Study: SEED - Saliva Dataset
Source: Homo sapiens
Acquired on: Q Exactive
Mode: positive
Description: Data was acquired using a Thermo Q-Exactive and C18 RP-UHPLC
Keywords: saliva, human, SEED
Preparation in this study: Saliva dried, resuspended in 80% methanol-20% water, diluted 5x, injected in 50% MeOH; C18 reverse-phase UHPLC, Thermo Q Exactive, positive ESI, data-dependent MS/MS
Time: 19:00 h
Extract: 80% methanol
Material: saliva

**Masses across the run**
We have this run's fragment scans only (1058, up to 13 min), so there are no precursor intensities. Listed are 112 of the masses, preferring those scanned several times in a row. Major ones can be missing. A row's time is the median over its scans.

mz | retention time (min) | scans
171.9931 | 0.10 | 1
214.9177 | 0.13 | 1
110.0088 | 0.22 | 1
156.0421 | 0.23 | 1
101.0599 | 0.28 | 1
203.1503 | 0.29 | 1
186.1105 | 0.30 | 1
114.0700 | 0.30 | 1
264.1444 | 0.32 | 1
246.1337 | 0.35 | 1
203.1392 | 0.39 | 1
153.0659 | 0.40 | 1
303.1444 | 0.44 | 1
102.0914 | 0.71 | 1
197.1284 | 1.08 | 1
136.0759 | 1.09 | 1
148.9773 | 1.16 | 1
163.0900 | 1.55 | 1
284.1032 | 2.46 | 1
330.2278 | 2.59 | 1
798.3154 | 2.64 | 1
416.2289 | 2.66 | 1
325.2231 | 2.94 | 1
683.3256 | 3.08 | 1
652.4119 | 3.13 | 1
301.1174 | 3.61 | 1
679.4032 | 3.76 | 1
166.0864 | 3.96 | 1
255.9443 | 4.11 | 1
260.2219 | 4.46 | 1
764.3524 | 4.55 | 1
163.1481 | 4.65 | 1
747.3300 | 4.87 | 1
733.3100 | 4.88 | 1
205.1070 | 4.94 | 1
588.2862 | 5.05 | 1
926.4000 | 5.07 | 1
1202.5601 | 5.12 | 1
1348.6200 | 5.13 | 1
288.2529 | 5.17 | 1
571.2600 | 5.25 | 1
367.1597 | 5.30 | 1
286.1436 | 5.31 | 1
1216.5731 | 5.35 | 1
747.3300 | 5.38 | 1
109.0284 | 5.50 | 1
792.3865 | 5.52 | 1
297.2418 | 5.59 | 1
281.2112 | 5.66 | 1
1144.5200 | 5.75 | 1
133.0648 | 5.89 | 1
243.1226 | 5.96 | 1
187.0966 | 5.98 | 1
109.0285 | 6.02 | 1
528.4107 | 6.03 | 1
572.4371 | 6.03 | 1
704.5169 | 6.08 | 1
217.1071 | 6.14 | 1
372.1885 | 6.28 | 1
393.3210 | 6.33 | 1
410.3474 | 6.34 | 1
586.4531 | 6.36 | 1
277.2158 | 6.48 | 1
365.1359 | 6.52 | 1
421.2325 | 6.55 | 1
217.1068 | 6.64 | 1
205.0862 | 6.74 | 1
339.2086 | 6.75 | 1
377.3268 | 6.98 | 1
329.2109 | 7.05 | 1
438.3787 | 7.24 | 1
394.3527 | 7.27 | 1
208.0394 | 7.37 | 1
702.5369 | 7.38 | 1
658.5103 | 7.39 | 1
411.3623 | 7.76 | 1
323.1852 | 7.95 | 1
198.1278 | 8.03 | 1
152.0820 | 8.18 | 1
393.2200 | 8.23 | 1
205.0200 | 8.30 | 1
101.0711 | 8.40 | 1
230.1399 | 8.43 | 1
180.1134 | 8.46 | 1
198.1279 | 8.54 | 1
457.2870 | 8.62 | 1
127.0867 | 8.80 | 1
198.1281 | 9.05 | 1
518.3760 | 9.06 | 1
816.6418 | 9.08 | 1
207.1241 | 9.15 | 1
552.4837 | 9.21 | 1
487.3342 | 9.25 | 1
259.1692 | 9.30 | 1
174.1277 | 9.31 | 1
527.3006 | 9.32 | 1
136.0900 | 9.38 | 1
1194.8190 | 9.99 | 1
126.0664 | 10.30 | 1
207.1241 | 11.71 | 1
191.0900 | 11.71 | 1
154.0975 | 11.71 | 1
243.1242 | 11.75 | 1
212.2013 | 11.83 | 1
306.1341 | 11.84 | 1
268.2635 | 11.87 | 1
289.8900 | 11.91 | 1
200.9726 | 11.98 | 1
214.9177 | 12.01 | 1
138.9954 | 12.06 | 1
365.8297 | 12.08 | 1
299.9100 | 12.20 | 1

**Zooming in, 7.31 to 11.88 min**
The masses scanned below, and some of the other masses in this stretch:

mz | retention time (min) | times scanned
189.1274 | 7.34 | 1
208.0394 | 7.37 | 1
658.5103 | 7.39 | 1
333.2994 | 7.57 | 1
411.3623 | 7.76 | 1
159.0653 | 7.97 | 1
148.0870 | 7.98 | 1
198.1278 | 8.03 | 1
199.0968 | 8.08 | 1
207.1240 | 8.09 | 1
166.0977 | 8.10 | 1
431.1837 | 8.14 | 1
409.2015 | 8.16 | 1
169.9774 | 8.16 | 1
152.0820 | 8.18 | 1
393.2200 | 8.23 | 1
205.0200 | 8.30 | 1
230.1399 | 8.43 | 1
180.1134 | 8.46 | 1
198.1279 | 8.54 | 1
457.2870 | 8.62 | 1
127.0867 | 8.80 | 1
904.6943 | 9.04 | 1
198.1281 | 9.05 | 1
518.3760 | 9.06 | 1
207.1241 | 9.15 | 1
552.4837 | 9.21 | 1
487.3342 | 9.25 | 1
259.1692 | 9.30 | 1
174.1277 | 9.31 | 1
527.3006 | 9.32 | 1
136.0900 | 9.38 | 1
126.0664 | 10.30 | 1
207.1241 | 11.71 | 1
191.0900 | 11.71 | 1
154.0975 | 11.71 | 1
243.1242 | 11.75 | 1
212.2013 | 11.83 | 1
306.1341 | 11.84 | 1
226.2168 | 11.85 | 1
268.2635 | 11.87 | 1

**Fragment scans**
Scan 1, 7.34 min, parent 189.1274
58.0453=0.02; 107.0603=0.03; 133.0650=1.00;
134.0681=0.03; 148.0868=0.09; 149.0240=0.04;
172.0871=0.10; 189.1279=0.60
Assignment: C13H17O+; most likely C13H16O as [M+H]+. No structure assigned. A better scan would help confirm this.
Annotated peaks: m/z 189.1279 C13H17O+ (precursor) | m/z 133.0650 C9H9O+ (C4H8 lost)

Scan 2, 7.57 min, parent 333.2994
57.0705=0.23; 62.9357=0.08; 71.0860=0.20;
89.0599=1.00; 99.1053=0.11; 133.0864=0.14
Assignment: [M+H]+ of C19H40O4; a weak lead is 2-[2-(2-tridecoxyethoxy)ethoxy]ethanol, CCCCCCCCCCCCCOCCOCCOCCO or something close to it. A better scan would help confirm this.
Annotated peaks: m/z 71.0860 C5H11+ | m/z 57.0705 C4H9+

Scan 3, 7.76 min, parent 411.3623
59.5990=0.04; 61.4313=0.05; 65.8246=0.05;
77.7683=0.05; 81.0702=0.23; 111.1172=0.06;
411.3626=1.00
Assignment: Ion formula C29H47O+; adduct and structure open. A better scan would help confirm this.
Annotated peaks: m/z 411.3626 C29H47O+ (precursor) | m/z 111.1172 C8H15+ | m/z 81.0702 C6H9+
Structure candidates for C29H46O [M+H]+, most likely first: Stigmasta-3,5-dien-7-one, CCC(CCC(C)C1CCC2C3C(=O)C=C4C=CCCC4(C)C3CCC12C)C(C)C 23% | Calysterol, CC(C)C1=C(CC(C)C2CCC3C4CC=C5CC(O)CCC5(C)C4CCC23C)C1C 8% | CCC(C=CC(C)C1CCC2C3CC(=O)C4=CCCCC4(C)C3CCC12C)C(C)C 7% | C=C1C(=O)CC2CCC3(C)C4CCC5(C)C(C(C)CCCC(C)C)CCC5C4CC123 4% | stigmast-1,4-dien-3-one, CCC(CCC(C)C1CCC2C3CCC4=CC(=O)C=CC4(C)C3CCC12C)C(C)C 4% | none of these 54%

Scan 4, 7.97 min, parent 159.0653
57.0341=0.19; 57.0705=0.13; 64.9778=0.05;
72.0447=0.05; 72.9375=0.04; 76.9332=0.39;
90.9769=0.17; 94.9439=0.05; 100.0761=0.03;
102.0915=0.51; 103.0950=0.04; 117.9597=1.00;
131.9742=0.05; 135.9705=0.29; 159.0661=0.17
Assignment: Reads as inorganic or metal-containing ion. A better scan would help confirm this.

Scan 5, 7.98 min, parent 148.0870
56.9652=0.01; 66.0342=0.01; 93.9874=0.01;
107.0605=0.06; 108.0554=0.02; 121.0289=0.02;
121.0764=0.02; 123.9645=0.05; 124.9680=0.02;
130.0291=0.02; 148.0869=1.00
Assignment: Ion formula C8H10N3+; adduct and structure open.

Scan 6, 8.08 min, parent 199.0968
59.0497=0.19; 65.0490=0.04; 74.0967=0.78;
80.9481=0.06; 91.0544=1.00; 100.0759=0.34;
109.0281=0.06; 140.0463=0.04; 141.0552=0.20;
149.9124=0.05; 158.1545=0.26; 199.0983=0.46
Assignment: C10H15O4+; most likely C10H14O4 as [M+H]+. No structure assigned.
Annotated peaks: m/z 199.0983 C10H15O4+ (precursor) | m/z 141.0552 C7H9O3+ (C3H6O lost) | m/z 109.0281 C6H5O2+ (C4H10O2 lost) | m/z 91.0544 C7H7+ | m/z 59.0497 C3H7O+

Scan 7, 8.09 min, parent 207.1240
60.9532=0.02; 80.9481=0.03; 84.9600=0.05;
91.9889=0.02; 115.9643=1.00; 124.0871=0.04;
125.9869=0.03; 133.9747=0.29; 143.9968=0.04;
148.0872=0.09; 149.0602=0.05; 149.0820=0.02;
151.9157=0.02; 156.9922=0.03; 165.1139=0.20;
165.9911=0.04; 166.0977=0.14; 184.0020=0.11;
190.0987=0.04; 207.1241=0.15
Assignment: Ion formula C10H15N4O+; adduct and structure open. A better scan would help confirm this. Some main peaks are unassigned, so the spectrum may be mixed.

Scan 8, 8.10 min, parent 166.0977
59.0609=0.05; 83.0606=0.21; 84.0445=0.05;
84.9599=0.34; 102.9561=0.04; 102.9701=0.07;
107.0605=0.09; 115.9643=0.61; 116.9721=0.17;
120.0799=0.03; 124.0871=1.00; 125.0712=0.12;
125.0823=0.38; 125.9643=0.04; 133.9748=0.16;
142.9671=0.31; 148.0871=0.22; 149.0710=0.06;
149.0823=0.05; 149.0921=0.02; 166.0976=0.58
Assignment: Best ion formula, uncertain: C8H12N3O+.

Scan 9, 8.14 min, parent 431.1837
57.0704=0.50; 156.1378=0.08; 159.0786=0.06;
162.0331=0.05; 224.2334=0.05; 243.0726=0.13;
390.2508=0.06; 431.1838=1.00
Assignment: [M+Na]+ of C18H36N2O2S3; best candidate, uncertain: S-(dibutylcarbamoyldisulfanyl) N,N-dibutylcarbamothioate, CCCCN(CCCC)C(=O)SSSC(=O)N(CCCC)CCCC. Another ion of the same compound would help confirm this.
Annotated peaks: m/z 431.1838 C18H36N2NaO2S3+ (precursor) | m/z 156.1378 C9H18NO+ | m/z 57.0704 C4H9+

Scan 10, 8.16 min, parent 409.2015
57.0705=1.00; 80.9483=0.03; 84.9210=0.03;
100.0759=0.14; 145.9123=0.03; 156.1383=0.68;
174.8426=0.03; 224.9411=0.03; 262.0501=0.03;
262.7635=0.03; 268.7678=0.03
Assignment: Elutes with scan 9, and together they fit one molecule, C18H36N2O2S3, as [M+Na]+ there and [M+H]+ here. [M+H]+ of C18H36N2O2S3; best candidate, uncertain: S-(dibutylcarbamoyldisulfanyl) N,N-dibutylcarbamothioate, CCCCN(CCCC)C(=O)SSSC(=O)N(CCCC)CCCC.
Annotated peaks: m/z 156.1383 C9H18NO+ | m/z 100.0759 C5H10NO+ | m/z 57.0705 C4H9+
Structure candidates for C18H36N2O2S3 [M+H]+, most likely first: S-(dibutylcarbamoyldisulfanyl) N,N-dibutylcarbamothioate, CCCCN(CCCC)C(=O)SSSC(=O)N(CCCC)CCCC 66% | none of these 34%

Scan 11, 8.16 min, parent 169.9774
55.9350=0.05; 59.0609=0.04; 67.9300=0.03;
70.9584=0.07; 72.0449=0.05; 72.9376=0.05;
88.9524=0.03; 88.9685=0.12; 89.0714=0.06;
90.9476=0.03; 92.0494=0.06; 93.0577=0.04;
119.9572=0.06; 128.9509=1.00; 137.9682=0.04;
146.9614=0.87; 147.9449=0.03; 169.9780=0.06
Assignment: Reads as inorganic or metal-containing ion.

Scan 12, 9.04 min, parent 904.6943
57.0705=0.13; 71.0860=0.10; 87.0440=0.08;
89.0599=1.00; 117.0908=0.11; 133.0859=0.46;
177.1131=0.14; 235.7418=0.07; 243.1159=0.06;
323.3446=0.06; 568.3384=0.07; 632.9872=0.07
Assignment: C46H98NO15+; most likely C46H94O15 as [M+NH4]+. No structure assigned. Class: Organooxygen compounds.
Annotated peaks: m/z 177.1131 C8H17O4+ | m/z 133.0859 C6H13O3+ | m/z 117.0908 C6H13O2+ | m/z 89.0599 C4H9O2+ | m/z 87.0440 C4H7O2+ | m/z 71.0860 C5H11+ | m/z 57.0705 C4H9+
Structure candidates for C46H94O15 [M+NH4]+, most likely first: CCCCCCCCCCCCCCCCCCOCCOCCOCCOCCOCCOCCOCCOCCOCCOCCOCCOCCOCCOCCO 49% | none of these 51%

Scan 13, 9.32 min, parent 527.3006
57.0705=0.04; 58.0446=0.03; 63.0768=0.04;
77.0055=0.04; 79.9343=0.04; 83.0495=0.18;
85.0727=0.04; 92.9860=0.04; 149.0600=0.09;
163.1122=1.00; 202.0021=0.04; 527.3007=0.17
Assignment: Small ions: 163.1122 C11H15O+, 83.0495 C5H7O+.

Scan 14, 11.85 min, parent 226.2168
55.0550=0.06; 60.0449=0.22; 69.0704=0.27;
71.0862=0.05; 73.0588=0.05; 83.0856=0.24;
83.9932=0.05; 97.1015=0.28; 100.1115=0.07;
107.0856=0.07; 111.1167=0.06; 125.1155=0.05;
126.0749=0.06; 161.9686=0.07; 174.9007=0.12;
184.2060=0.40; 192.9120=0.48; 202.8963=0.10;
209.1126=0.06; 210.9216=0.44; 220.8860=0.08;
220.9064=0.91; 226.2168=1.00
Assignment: Best ion formula, uncertain: C14H28NO+.

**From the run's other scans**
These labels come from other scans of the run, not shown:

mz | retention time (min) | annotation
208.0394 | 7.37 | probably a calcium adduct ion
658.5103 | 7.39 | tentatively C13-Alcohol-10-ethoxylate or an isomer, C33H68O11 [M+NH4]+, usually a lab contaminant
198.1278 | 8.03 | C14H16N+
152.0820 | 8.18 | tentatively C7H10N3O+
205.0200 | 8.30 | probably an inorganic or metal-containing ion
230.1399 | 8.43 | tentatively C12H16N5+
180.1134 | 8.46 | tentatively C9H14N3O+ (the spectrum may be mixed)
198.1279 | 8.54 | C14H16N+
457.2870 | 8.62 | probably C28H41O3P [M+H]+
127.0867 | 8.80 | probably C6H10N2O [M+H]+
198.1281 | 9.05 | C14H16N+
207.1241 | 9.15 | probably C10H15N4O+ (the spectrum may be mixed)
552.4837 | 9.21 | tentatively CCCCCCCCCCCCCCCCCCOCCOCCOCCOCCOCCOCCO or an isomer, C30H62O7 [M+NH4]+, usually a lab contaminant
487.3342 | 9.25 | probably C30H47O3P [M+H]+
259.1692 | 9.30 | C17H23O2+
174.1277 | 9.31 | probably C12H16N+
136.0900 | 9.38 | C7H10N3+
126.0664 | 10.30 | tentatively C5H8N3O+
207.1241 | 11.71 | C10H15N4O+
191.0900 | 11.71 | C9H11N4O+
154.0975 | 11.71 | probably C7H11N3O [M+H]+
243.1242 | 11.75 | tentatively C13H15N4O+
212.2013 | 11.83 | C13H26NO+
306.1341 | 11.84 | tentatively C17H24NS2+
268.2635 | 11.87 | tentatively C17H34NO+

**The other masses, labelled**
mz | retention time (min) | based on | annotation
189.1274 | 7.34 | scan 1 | probably C13H16O [M+H]+
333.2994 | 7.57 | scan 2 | tentatively 2-[2-(2-tridecoxyethoxy)ethoxy]ethanol or an isomer, C19H40O4 [M+H]+, usually a lab contaminant
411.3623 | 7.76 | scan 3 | probably C29H47O+
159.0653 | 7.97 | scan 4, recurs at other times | probably an inorganic or metal-containing ion (perhaps background, or a peak's tail)
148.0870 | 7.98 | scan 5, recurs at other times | probably C8H10N3+ (perhaps background, or a peak's tail)
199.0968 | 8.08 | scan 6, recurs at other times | probably C10H14O4 [M+H]+ (perhaps background, or a peak's tail)
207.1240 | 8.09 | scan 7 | probably C10H15N4O+ (the spectrum may be mixed)
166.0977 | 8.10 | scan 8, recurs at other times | tentatively C8H12N3O+ (perhaps background, or a peak's tail)
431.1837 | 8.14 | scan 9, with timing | probably [M+Na]+ of the molecule that gives 409.2015 (C18H36N2O2S3), usually a lab contaminant
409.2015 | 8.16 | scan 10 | tentatively S-(dibutylcarbamoyldisulfanyl) N,N-dibutylcarbamothioate, C18H36N2O2S3 [M+H]+, usually a lab contaminant
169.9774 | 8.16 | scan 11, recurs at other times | probably an inorganic or metal-containing ion (perhaps background, or a peak's tail)
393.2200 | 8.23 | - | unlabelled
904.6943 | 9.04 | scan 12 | probably C46H94O15 [M+NH4]+
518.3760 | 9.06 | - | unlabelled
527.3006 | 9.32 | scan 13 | unlabelled
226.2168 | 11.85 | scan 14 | tentatively C14H28NO+

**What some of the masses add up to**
- At 8.16 min, 2 masses probably come from one molecule, tentatively S-(dibutylcarbamoyldisulfanyl) N,N-dibutylcarbamothioate (C18H36N2O2S3), usually a lab contaminant: 409.2015 [M+H]+ and 431.1837 [M+Na]+.